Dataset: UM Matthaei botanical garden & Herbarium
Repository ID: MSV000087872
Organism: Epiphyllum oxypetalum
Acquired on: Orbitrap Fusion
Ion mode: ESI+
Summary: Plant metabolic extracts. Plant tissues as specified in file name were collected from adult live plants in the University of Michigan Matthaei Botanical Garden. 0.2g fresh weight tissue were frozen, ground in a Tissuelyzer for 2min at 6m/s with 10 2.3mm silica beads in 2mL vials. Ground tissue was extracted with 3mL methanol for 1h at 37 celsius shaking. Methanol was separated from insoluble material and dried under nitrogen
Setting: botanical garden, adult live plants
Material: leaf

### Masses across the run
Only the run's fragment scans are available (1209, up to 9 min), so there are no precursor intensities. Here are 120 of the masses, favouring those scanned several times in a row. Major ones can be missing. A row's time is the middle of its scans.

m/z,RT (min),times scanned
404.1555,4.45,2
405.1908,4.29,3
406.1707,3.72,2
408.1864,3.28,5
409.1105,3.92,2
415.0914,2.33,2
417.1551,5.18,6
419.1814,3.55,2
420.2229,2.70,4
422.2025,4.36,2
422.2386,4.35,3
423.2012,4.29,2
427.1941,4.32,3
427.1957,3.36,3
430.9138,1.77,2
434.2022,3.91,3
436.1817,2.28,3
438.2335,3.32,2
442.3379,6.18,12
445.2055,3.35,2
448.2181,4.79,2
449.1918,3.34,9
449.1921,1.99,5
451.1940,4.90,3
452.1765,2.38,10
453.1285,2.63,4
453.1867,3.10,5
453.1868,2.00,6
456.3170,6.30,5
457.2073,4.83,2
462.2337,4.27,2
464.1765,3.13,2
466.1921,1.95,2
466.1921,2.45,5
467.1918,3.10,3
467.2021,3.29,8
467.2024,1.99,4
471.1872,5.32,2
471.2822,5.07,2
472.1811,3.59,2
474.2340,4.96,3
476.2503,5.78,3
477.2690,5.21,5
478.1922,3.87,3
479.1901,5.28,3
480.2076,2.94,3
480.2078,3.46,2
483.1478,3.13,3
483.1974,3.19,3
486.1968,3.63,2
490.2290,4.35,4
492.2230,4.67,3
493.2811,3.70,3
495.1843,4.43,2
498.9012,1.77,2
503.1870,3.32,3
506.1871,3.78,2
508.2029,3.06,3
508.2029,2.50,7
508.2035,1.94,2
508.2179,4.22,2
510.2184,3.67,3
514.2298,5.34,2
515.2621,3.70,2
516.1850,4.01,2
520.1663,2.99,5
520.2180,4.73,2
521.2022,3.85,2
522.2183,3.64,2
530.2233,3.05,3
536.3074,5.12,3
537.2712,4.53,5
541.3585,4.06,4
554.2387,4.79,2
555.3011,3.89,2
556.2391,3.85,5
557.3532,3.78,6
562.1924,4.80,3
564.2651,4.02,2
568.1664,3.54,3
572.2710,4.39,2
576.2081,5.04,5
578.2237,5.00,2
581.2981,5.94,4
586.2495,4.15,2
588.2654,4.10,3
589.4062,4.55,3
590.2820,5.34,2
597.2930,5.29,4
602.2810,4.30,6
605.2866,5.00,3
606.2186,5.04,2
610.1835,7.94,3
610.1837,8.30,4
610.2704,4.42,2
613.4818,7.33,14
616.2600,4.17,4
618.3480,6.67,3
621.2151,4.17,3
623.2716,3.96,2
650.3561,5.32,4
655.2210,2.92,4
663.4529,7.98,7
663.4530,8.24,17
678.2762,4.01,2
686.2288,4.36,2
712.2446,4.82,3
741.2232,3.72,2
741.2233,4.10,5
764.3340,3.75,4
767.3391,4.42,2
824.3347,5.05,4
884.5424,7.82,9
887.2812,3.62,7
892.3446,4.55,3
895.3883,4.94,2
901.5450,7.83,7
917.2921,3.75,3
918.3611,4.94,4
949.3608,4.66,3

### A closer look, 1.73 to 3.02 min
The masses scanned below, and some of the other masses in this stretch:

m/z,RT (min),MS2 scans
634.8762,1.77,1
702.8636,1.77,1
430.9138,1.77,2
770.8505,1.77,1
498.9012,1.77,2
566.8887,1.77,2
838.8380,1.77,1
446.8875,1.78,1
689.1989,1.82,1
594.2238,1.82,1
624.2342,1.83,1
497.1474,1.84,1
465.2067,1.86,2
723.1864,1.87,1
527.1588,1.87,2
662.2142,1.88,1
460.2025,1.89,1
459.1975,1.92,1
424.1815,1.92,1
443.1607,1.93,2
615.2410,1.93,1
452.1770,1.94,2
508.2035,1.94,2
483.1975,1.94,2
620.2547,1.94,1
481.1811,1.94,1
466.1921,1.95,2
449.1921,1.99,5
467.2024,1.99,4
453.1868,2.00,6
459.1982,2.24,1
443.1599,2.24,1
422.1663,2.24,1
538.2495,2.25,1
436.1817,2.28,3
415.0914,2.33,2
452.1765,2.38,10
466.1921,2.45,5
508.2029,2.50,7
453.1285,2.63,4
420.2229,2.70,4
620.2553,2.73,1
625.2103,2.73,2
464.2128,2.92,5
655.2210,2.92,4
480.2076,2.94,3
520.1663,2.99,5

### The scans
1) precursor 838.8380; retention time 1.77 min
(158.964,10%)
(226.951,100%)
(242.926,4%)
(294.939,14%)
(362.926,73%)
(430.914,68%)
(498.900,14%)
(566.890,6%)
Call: Reads as salt cluster ion.

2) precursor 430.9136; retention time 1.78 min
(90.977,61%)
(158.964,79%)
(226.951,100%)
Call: Reads as salt cluster ion.

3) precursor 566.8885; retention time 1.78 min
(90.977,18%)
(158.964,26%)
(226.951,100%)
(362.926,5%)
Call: Reads as salt cluster ion.

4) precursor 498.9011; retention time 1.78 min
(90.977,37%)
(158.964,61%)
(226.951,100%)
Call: Reads as salt cluster ion.

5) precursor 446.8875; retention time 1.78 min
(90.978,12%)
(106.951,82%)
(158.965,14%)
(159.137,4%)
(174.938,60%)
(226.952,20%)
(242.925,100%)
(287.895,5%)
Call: Reads as inorganic or metal-containing ion.

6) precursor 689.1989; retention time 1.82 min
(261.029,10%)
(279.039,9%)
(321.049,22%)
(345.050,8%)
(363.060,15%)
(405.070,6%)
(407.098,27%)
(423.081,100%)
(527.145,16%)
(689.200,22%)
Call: Precursor loses C6H10O5 to 527.145. Ranked ion formulas (unconfirmed): C35H33N2O13+ 0.09. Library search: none.

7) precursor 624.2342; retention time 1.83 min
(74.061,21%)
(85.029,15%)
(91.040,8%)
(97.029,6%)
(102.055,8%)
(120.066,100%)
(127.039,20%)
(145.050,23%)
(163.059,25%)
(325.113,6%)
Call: Fragments with one fitting formula: 145.050 C6H9O4+, 127.039 C6H7O3+, 120.066 C4H10NO3+, 102.055 C4H8NO2+, 97.029 C5H5O2+, 91.040 C3H7O3+, 85.029 C4H5O2+, 74.061 C3H8NO+. Ranked ion formulas (unconfirmed): C30H39N3NaO8S+ 0.12. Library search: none.

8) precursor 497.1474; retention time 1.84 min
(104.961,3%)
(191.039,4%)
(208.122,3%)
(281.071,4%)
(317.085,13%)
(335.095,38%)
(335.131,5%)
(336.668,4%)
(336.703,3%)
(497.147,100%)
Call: Best ion formula, uncertain: C17H30NaO15+.
Ranked candidates for C17H30O15 [M+Na]+:
- OCC1OC(OC2C(O)C(CO)OC(O)C2OC2OCC(O)C(O)C2O)C(O)C(O)C1O: 0.05
- beta-Galp-(1->3)-Galp-(1->4)-Xylp, OCC1OC(OC2C(O)C(CO)OC(OC3COC(O)C(O)C3O)C2O)C(O)C(O)C1O: 0.04
- Galactopyranosyl-(1->3)-galactopyranosyl-(1->3)-arabinose, OCC1OC(OC2C(O)C(CO)OC(OC3C(O)COC(O)C3O)C2O)C(O)C(O)C1O: 0.04
- OCC1OC(OCC2OC(O)C(O)C(OC3OC(CO)C(O)C(O)C3O)C2O)C(O)C1O: 0.03
- not listed: 0.84
Annotated peaks:
- 497.147 C17H30NaO15+ (precursor)
- 335.131 C12H24NaO9+ (loss of C5H6O6)
- 335.095 C11H20NaO10+ (loss of C6H10O5)
- 317.085 C11H18NaO9+ (loss of C6H12O6)

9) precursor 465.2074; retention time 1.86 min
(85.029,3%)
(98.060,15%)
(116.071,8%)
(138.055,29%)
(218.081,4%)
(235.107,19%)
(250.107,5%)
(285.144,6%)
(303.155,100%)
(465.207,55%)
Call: [M+H]+ of C19H32N2O11; a weak lead is COC1=C(NC(CCC(N)=O)COC2OC(CO)C(O)C(O)C2O)CC(O)(CO)CC1=O or something close to it.
Ranked candidates for C19H32N2O11 [M+H]+:
- COC1=C(NC(CCC(N)=O)COC2OC(CO)C(O)C(O)C2O)CC(O)(CO)CC1=O: 0.26
- COC1=C(NC(CCC(N)=O)COC2C(CO)OC(O)C(O)C2O)CC(O)(CO)CC1=O: 0.13
- not listed: 0.61
Annotated peaks:
- 465.207 C19H33N2O11+ (precursor)
- 303.155 C13H23N2O6+ (loss of C6H10O5)
- 285.144 C13H21N2O5+ (loss of C6H12O6)
- 250.107 C13H16NO4+
- 235.107 C12H15N2O3+
- 138.055 C7H8NO2+
- 116.071 C5H10NO2+
- 98.060 C5H8NO+

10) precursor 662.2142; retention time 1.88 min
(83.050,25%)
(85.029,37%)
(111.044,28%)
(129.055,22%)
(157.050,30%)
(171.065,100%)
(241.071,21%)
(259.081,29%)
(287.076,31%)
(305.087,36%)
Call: Likely formula C24H36O20 ([M+NH4]+, ion C24H40NO20+). Likely class: Organooxygen compounds.
Annotated peaks:
- 305.087 C12H17O9+
- 287.076 C12H15O8+
- 259.081 C11H15O7+
- 241.071 C11H13O6+
- 171.065 C8H11O4+
- 157.050 C7H9O4+
- 129.055 C6H9O3+
- 111.044 C6H7O2+
- 85.029 C4H5O2+
- 83.050 C5H7O+

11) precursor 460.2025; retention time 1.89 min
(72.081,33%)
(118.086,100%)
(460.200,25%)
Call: Best ion formula, uncertain: C17H34NO13+. This ion alone may not settle the call.
Annotated peaks:
- 460.200 C17H34NO13+ (precursor)
- 118.086 C5H12NO2+
- 72.081 C4H10N+

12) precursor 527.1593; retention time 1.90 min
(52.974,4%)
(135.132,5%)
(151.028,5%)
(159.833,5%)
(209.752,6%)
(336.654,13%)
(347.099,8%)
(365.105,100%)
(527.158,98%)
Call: [M+Na]+ of C18H32O16; a weak lead is Melezitose, OCC1OC(OC2C(O)C(CO)OC2(CO)OC2OC(CO)C(O)C(O)C2O)C(O)C(O)C1O or something close to it. Likely class: Organooxygen compounds.
Annotated peaks:
- 527.158 C18H32NaO16+ (precursor)
- 365.105 C12H22NaO11+ (loss of C6H10O5)

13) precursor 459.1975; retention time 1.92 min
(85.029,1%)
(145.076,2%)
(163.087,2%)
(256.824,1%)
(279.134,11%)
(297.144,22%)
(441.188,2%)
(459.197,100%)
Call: Precursor loses C6H10O5 to 297.144, C6H12O6 to 279.134. Ranked ion formulas (unconfirmed): C20H31N2O10+ 0.70; C21H27N6O6+ 0.13. Top candidate: [M+H]+ of C20H30N2O10. Assuming C20H31N2O10+: assigned ions: 441.188 C20H29N2O9+, 297.144 C14H21N2O5+, 279.134 C14H19N2O4+, 163.087 C9H11N2O+, 145.076 C9H9N2+, 85.029 C4H5O2+. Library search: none.

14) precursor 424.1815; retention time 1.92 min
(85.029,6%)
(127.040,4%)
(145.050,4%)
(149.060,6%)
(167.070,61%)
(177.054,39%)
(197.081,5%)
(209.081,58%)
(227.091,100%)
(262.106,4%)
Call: Likely formula C17H26O11 ([M+NH4]+, ion C17H30NO11+).
Ranked candidates for C17H26O11 [M+NH4]+:
- COc1cc(C(O)C(O)CO)cc(OC)c1OC1OC(CO)C(O)C(O)C1O: 0.15
- COc1cc(C(O)C(CO)OC2OC(CO)C(O)C(O)C2O)cc(OC)c1O: 0.13
- COc1cc(C(OC2OC(CO)C(O)C(O)C2O)C(O)CO)cc(OC)c1O: 0.12
- COc1cc(C(O)C(O)COC2OC(CO)C(O)C(O)C2O)cc(OC)c1O: 0.03
- not listed: 0.57
Annotated peaks:
- 227.091 C11H15O5+ (loss of C6H15NO6)
- 209.081 C11H13O4+
- 197.081 C10H13O4+
- 177.054 C10H9O3+
- 167.070 C9H11O3+
- 149.060 C9H9O2+
- 145.050 C6H9O4+
- 85.029 C4H5O2+

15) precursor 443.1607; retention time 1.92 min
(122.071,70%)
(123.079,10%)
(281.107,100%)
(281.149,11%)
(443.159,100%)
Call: Best ion formula, uncertain: C18H27N4O7S+.
Ranked candidates for C18H26N4O7S [M+H]+:
- Cc1ncc(Cn2c(C)c(CCOC3OC(CO)C(O)C(O)C3O)sc2=O)c(N)n1 (in silico): 0.17
- not listed: 0.83
Annotated peaks:
- 443.159 C18H27N4O7S+ (precursor)
- 281.149 C14H21N2O4+ (loss of C4H6N2O3S)
- 281.107 C12H17N4O2S+ (loss of C6H10O5)
- 123.079 C6H9N3+•
- 122.071 C6H8N3+

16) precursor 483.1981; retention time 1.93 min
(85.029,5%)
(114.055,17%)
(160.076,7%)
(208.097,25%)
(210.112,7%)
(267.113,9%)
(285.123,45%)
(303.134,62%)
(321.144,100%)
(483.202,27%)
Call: Likely formula C22H30N2O10 ([M+H]+, ion C22H31N2O10+).
Annotated peaks:
- 483.202 C22H31N2O10+ (precursor)
- 321.144 C16H21N2O5+ (loss of C6H10O5)
- 303.134 C16H19N2O4+ (loss of C6H12O6)
- 285.123 C16H17N2O3+ (loss of C6H14O7)
- 210.112 C11H16NO3+
- 208.097 C11H14NO3+
- 160.076 C10H10NO+
- 114.055 C5H8NO2+
- 85.029 C4H5O2+

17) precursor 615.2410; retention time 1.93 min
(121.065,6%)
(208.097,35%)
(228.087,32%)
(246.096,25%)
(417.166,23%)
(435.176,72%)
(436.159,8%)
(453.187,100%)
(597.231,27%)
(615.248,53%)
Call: Precursor loses H2O to 597.231, C6H10O5 to 453.187, C6H12O6 to 435.176. Ranked ion formulas (unconfirmed): C31H34F3N4O6+ 0.79. Top candidate: [M+H]+ of C31H33F3N4O6. Assuming C31H34F3N4O6+: assigned product ions: 597.231 C31H32F3N4O5+, 228.087 C10H14NO5+, 208.097 C11H14NO3+, 121.065 C8H9O+. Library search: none.

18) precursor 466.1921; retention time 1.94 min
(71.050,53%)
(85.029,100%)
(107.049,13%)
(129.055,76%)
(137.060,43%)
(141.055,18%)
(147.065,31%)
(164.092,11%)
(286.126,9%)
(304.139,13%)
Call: Level 3: related to the [M+NH4]+ ion of Hexopyranoside, 3,4-dimethoxyphenyl 6-O-(6-deoxy-alpha-L-mannopyranosyl)-, COc1ccc(OC2OC(COC3OC(C)C(O)C(O)C3O)C(O)C(O)C2O)cc1OC, with -CH2 (-14.0157 Da). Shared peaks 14, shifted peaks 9. Likely C19H28O12, observed as [M+NH4]+. Reads as one CH2 fewer (demethylated form or lower homolog). The formula is firmer than the structure.
Annotated peaks:
- 164.092 C6H14NO4+
- 147.065 C6H11O4+
- 141.055 C7H9O3+
- 137.060 C8H9O2+
- 129.055 C6H9O3+
- 85.029 C4H5O2+
- 71.050 C4H7O+

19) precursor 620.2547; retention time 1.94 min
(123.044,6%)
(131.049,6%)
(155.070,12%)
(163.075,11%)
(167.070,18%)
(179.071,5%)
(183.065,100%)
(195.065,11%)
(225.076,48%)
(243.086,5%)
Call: Likely formula C27H38O15 ([M+NH4]+, ion C27H42NO15+).
Ranked candidates for C27H38O15 [M+NH4]+:
- COc1cc(C(O)C(CO)Oc2c(OC)cc(C(O)C(O)CO)cc2OC)ccc1OC1OC(CO)C(O)C(O)C1O (in silico): 0.09
- COc1cc(C(OC2OC(CO)C(O)C(O)C2O)C(CO)Oc2c(OC)cc(C(O)C(O)CO)cc2OC)ccc1O (in silico): 0.05
- not listed: 0.86
Annotated peaks:
- 243.086 C11H15O6+
- 225.076 C11H13O5+
- 195.065 C10H11O4+
- 183.065 C9H11O4+
- 179.071 C10H11O3+
- 167.070 C9H11O3+
- 163.075 C10H11O2+
- 155.070 C8H11O3+
- 131.049 C9H7O+
- 123.044 C7H7O2+

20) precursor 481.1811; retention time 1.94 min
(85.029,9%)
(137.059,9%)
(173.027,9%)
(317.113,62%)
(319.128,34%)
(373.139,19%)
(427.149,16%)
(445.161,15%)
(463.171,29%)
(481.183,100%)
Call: Precursor loses H2O to 463.171, 2 H2O to 445.161, 3 H2O to 427.149, C6H10O5 to 319.128. Ranked ion formulas (unconfirmed): C22H29N2O10+ 0.78. Top candidate: [M+H]+ of C22H28N2O10. Assuming C22H29N2O10+: fragment formulas: 463.171 C22H27N2O9+, 445.161 C22H25N2O8+, 427.149 C22H23N2O7+, 373.139 C19H21N2O6+, 319.128 C16H19N2O5+, 317.113 C16H17N2O5+, 137.059 C8H9O2+, 85.029 C4H5O2+. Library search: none.

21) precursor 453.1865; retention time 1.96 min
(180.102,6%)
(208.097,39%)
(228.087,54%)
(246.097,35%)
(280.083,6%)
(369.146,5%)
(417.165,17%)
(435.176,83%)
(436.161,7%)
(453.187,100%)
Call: Best ion formula, uncertain: C21H29N2O9+.
Annotated peaks:
- 453.187 C21H29N2O9+ (precursor)
- 436.161 C21H26NO9+ (loss of NH3)
- 435.176 C21H27N2O8+ (loss of H2O)
- 417.165 C21H25N2O7+ (loss of 2 H2O)
- 369.146 C20H21N2O5+
- 246.097 C10H16NO6+
- 228.087 C10H14NO5+
- 208.097 C11H14NO3+
- 180.102 C10H14NO2+

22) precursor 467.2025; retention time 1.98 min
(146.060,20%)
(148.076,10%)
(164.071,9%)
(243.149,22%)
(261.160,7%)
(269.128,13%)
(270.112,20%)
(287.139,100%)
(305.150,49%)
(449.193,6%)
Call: Likely formula C22H30N2O9 ([M+H]+, ion C22H31N2O9+).
Annotated peaks:
- 449.193 C22H29N2O8+ (loss of H2O)
- 305.150 C16H21N2O4+ (loss of C6H10O5)
- 287.139 C16H19N2O3+ (loss of C6H12O6)
- 270.112 C16H16NO3+ (loss of C6H15NO6)
- 269.128 C16H17N2O2+ (loss of C6H14O7)
- 261.160 C15H21N2O2+
- 243.149 C15H19N2O+
- 164.071 C9H10NO2+
- 148.076 C9H10NO+
- 146.060 C9H8NO+

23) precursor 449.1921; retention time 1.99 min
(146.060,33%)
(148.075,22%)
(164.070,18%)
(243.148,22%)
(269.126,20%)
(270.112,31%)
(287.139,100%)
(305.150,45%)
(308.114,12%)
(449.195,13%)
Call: Appears at about the same time as scan 22, and the two masses fit one molecule, C22H30N2O9, as [M+H]+ there and [M+H-H2O]+ here. The ion is then C22H29N2O8+.
Annotated peaks:
- 449.195 C22H29N2O8+ (precursor)
- 305.150 C16H21N2O4+ (loss of C6H8O4)
- 287.139 C16H19N2O3+ (loss of C6H10O5)
- 270.112 C16H16NO3+ (loss of C6H13NO5)
- 269.126 C13H19NO5+•
- 164.070 C9H10NO2+
- 148.075 C9H10NO+
- 146.060 C9H8NO+

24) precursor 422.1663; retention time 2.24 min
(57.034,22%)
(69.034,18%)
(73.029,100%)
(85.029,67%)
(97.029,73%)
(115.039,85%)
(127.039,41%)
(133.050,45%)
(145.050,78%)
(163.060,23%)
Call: Likely formula C17H24O11 ([M+NH4]+, ion C17H28NO11+).
Ranked candidates for C17H24O11 [M+NH4]+:
- Oc1ccc(OC2OC(COC3OCC(O)C(O)C3O)C(O)C(O)C2O)cc1 (in silico): 0.08
- Oc1ccccc1OC1OC(COC2OCC(O)C(O)C2O)C(O)C(O)C1O: 0.05
- not listed: 0.87
Annotated peaks:
- 163.060 C6H11O5+
- 145.050 C6H9O4+
- 133.050 C5H9O4+
- 127.039 C6H7O3+
- 115.039 C5H7O3+
- 97.029 C5H5O2+
- 85.029 C4H5O2+
- 73.029 C3H5O2+
- 69.034 C4H5O+
- 57.034 C3H5O+

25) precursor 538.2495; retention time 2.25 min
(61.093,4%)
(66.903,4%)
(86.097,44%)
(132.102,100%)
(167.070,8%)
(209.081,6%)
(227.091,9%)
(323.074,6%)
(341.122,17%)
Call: Best ion formula, uncertain: C23H40NO13+.
Annotated peaks:
- 227.091 C11H15O5+
- 209.081 C11H13O4+
- 167.070 C9H11O3+
- 132.102 C6H14NO2+
- 86.097 C5H12N+

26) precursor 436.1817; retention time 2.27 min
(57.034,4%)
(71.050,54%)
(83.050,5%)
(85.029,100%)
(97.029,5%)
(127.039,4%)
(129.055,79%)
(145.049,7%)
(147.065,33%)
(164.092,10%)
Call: [M+NH4]+ of C18H26O11; a weak lead is CC1OC(OCC2OC(Oc3ccc(O)cc3)C(O)C(O)C2O)C(O)C(O)C1O or something close to it.
Ranked candidates for C18H26O11 [M+NH4]+:
- CC1OC(OCC2OC(Oc3ccc(O)cc3)C(O)C(O)C2O)C(O)C(O)C1O: 0.21
- not listed: 0.79
Annotated peaks:
- 164.092 C6H14NO4+
- 147.065 C6H11O4+
- 145.049 C6H9O4+
- 129.055 C6H9O3+
- 97.029 C5H5O2+
- 85.029 C4H5O2+
- 83.050 C5H7O+
- 71.050 C4H7O+
- 57.034 C3H5O+

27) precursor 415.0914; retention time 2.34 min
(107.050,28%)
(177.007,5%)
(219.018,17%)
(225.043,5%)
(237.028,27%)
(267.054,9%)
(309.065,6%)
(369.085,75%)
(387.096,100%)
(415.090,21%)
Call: Precursor loses CO to 387.096, CH2O2 to 369.085. Ranked ion formulas (unconfirmed): C15H19N4O8S+ 0.60. Top candidate: [M+H]+ of C15H18N4O8S. Assuming C15H19N4O8S+: fragment formulas: 387.096 C14H19N4O7S+, 369.085 C14H17N4O6S+, 237.028 C5H9N4O5S+, 225.043 C7H13O6S+, 107.050 C7H7O+. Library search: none.

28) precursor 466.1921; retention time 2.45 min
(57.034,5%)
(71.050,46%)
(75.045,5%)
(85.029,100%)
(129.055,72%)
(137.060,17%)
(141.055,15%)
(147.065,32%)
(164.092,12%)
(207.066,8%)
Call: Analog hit: Hexopyranoside, 3,4-dimethoxyphenyl 6-O-(6-deoxy-alpha-L-mannopyranosyl)- | COc1ccc(OC2OC(COC3OC(C)C(O)C(O)C3O)C(O)C(O)C2O)cc1OC | [M+NH4]+ | delta -14.0157 | -CH2. 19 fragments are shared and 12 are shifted. Formula C19H28O12, [M+NH4]+. Likely change: one CH2 fewer (demethylated form or lower homolog).
Annotated peaks:
- 207.066 C11H11O4+
- 164.092 C6H14NO4+
- 147.065 C6H11O4+
- 141.055 C7H9O3+
- 137.060 C8H9O2+
- 129.055 C6H9O3+
- 85.029 C4H5O2+
- 75.045 C3H7O2+
- 71.050 C4H7O+
- 57.034 C3H5O+

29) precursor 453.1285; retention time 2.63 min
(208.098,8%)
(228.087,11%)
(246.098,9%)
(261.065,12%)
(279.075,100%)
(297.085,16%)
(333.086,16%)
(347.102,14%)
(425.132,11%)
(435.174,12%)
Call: Ranked ion formulas (unconfirmed): C23H21N2O8+ 0.61. Top candidate: [M+H]+ of C23H20N2O8. Assuming C23H21N2O8+: assigned ions: 347.102 C20H15N2O4+, 333.086 C19H13N2O4+, 261.065 C16H9N2O2+, 228.087 C10H14NO5+, 208.098 C11H14NO3+. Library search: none.

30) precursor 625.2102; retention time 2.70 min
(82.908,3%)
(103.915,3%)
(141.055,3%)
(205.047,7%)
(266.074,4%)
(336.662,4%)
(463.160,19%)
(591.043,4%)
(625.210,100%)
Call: Best ion formula, uncertain: C27H38NaO15+.
Annotated peaks:
- 625.210 C27H38NaO15+ (precursor)
- 205.047 C9H10NaO4+
- 141.055 C7H9O3+

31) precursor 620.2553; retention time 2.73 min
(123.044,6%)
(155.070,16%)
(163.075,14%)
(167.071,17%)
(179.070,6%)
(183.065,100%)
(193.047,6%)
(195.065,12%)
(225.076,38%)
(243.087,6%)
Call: Likely formula C27H38O15 ([M+NH4]+, ion C27H42NO15+).
Ranked candidates for C27H38O15 [M+NH4]+:
- COc1cc(C(O)C(CO)Oc2c(OC)cc(C(O)C(O)CO)cc2OC)ccc1OC1OC(CO)C(O)C(O)C1O (in silico): 0.09
- COc1cc(C(OC2OC(CO)C(O)C(O)C2O)C(CO)Oc2c(OC)cc(C(O)C(O)CO)cc2OC)ccc1O (in silico): 0.05
- not listed: 0.86
Annotated peaks:
- 243.087 C11H15O6+
- 225.076 C11H13O5+
- 195.065 C10H11O4+
- 183.065 C9H11O4+
- 179.070 C10H11O3+
- 167.071 C9H11O3+
- 163.075 C10H11O2+
- 155.070 C8H11O3+
- 123.044 C7H7O2+

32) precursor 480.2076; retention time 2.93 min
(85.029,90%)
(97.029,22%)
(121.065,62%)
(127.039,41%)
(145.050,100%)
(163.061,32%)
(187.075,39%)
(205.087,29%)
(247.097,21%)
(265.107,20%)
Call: [M+NH4]+ of C20H30O12; a weak lead is OCC1OC(OCCc2ccc(OC3OC(CO)C(O)C(O)C3O)cc2)C(O)C(O)C1O or something close to it.
Annotated peaks:
- 247.097 C14H15O4+
- 205.087 C12H13O3+
- 187.075 C12H11O2+
- 163.061 C6H11O5+
- 145.050 C6H9O4+
- 127.039 C6H7O3+
- 121.065 C8H9O+
- 97.029 C5H5O2+
- 85.029 C4H5O2+

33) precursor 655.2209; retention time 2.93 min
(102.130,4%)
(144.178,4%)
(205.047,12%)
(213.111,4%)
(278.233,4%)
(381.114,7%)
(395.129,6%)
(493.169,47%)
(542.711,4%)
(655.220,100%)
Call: Best ion formula, uncertain: C28H40NaO16+.
Annotated peaks:
- 655.220 C28H40NaO16+ (precursor)
- 493.169 C22H30NaO11+ (loss of C6H10O5)
- 213.111 C11H17O4+
- 205.047 C9H10NaO4+

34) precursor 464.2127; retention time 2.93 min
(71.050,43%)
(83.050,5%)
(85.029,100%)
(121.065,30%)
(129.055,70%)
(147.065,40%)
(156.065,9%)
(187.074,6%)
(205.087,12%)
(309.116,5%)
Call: Likely formula C20H30O11 ([M+NH4]+, ion C20H34NO11+).
Ranked candidates for C20H30O11 [M+NH4]+:
- crosatoside B, CC1OC(OC2C(OCCc3ccc(O)cc3)OC(CO)C(O)C2O)C(O)C(O)C1O: 0.08
- CC1OC(OCC2OC(Oc3ccc(CCO)cc3)C(O)C(O)C2O)C(O)C(O)C1O: 0.07
- CC1OC(OCC2OC(OCCc3ccc(O)cc3)C(O)C(O)C2O)C(O)C(O)C1O: 0.05
- not listed: 0.80
Annotated peaks:
- 205.087 C12H13O3+
- 156.065 C7H10NO3+
- 147.065 C6H11O4+
- 129.055 C6H9O3+
- 121.065 C8H9O+
- 85.029 C4H5O2+
- 83.050 C5H7O+
- 71.050 C4H7O+

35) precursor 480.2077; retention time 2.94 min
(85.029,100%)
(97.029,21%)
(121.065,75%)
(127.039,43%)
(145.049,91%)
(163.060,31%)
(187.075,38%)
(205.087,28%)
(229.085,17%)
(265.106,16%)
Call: [M+NH4]+ of C20H30O12; a weak lead is OCC1OC(OCCc2ccc(OC3OC(CO)C(O)C(O)C3O)cc2)C(O)C(O)C1O or something close to it.
Annotated peaks:
- 229.085 C14H13O3+
- 205.087 C12H13O3+
- 187.075 C12H11O2+
- 163.060 C6H11O5+
- 145.049 C6H9O4+
- 127.039 C6H7O3+
- 121.065 C8H9O+
- 97.029 C5H5O2+
- 85.029 C4H5O2+

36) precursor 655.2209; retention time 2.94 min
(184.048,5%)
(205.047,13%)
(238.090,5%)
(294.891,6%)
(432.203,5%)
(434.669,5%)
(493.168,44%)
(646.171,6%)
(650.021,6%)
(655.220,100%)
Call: Best ion formula, uncertain: C28H40NaO16+.
Annotated peaks:
- 655.220 C28H40NaO16+ (precursor)
- 493.168 C22H30NaO11+ (loss of C6H10O5)
- 205.047 C9H10NaO4+

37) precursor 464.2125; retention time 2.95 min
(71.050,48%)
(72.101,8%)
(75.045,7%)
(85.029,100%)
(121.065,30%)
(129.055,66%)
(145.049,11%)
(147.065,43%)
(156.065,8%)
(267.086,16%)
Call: Likely formula C20H30O11 ([M+NH4]+, ion C20H34NO11+). Likely class: Organooxygen compounds.
Ranked candidates for C20H30O11 [M+NH4]+:
- crosatoside B, CC1OC(OC2C(OCCc3ccc(O)cc3)OC(CO)C(O)C2O)C(O)C(O)C1O: 0.08
- CC1OC(OCC2OC(Oc3ccc(CCO)cc3)C(O)C(O)C2O)C(O)C(O)C1O: 0.07
- CC1OC(OCC2OC(OCCc3ccc(O)cc3)C(O)C(O)C2O)C(O)C(O)C1O: 0.05
- not listed: 0.80
Annotated peaks:
- 156.065 C7H10NO3+
- 147.065 C6H11O4+
- 145.049 C6H9O4+
- 129.055 C6H9O3+
- 121.065 C8H9O+
- 85.029 C4H5O2+
- 75.045 C3H7O2+
- 71.050 C4H7O+

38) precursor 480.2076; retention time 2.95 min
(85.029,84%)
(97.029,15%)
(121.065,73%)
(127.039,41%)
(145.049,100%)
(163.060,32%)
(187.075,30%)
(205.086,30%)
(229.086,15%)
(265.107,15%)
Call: [M+NH4]+ of C20H30O12; a weak lead is OCC1OC(OCCc2ccc(OC3OC(CO)C(O)C(O)C3O)cc2)C(O)C(O)C1O or something close to it.
Annotated peaks:
- 229.086 C14H13O3+
- 205.086 C12H13O3+
- 187.075 C12H11O2+
- 163.060 C6H11O5+
- 145.049 C6H9O4+
- 127.039 C6H7O3+
- 121.065 C8H9O+
- 97.029 C5H5O2+
- 85.029 C4H5O2+

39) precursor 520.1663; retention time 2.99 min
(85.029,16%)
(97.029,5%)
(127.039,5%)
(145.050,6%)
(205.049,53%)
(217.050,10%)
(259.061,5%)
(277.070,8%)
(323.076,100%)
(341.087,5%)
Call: Likely formula C21H26O14 ([M+NH4]+, ion C21H30NO14+).
Annotated peaks:
- 341.087 C15H17O9+ (loss of C6H13NO5)
- 323.076 C15H15O8+ (loss of C6H15NO6)
- 277.070 C14H13O6+
- 259.061 C14H11O5+
- 217.050 C12H9O4+
- 205.049 C11H9O4+
- 145.050 C6H9O4+
- 127.039 C6H7O3+
- 97.029 C5H5O2+
- 85.029 C4H5O2+

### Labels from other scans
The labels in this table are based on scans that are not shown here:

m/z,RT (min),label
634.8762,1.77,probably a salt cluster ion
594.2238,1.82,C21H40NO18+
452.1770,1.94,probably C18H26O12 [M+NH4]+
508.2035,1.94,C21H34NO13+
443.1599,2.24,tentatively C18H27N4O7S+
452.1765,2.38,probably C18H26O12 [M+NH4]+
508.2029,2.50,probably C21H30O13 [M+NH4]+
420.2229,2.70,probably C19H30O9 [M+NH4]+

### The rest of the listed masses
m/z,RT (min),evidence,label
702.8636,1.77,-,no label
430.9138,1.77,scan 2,probably a salt cluster ion
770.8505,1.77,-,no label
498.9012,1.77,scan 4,probably a salt cluster ion
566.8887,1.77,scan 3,probably a salt cluster ion
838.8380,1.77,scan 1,probably a salt cluster ion
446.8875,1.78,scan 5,probably an inorganic or metal-containing ion
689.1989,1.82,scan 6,no label
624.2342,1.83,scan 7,no label
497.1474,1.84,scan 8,tentatively C17H30NaO15+
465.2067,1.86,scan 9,"tentatively COC1=C(NC(CCC(N)=O)COC2OC(CO)C(O)C(O)C2O)CC(O)(CO)CC1=O or an isomer, C19H32N2O11 [M+H]+"
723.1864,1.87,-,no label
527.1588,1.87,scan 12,"tentatively Melezitose or an isomer, C18H32O16 [M+Na]+"
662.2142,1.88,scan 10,probably C24H36O20 [M+NH4]+
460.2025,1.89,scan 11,tentatively C17H34NO13+
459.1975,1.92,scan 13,no label
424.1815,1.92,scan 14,probably C17H26O11 [M+NH4]+
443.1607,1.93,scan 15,tentatively C18H27N4O7S+
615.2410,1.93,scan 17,no label
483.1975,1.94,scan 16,probably C22H30N2O10 [M+H]+
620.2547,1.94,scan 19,probably C27H38O15 [M+NH4]+
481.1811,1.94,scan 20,no label
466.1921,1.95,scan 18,probably C19H28O12 [M+NH4]+
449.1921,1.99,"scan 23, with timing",probably [M+H-H2O]+ of the molecule that gives 467.2024 (C22H30N2O9)
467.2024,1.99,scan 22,probably C22H30N2O9 [M+H]+
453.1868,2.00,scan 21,tentatively C21H29N2O9+
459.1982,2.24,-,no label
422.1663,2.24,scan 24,probably C17H24O11 [M+NH4]+
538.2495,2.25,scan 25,tentatively C23H40NO13+
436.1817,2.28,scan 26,"tentatively CC1OC(OCC2OC(Oc3ccc(O)cc3)C(O)C(O)C2O)C(O)C(O)C1O or an isomer, C18H26O11 [M+NH4]+"
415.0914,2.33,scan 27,no label
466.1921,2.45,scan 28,probably C19H28O12 [M+NH4]+
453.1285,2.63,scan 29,no label
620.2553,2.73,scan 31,probably C27H38O15 [M+NH4]+
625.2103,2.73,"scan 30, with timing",probably [M+Na]+ of the molecule that gives 620.2553 (C27H38O15)
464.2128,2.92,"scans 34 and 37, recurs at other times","probably C20H30O11 [M+NH4]+ (perhaps background, or a peak's tail)"
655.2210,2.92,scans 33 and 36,tentatively C28H40NaO16+
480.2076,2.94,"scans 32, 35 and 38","tentatively OCC1OC(OCCc2ccc(OC3OC(CO)C(O)C(O)C3O)cc2)C(O)C(O)C1O or an isomer, C20H30O12 [M+NH4]+"
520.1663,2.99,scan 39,probably C21H26O14 [M+NH4]+

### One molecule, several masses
- At 1.99 min, 2 masses probably come from one molecule, C22H30N2O9: 467.2024 [M+H]+ and 449.1921 [M+H-H2O]+.
- At 2.73 min, 2 masses probably come from one molecule, C27H38O15: 620.2553 [M+NH4]+ and 625.2103 [M+Na]+.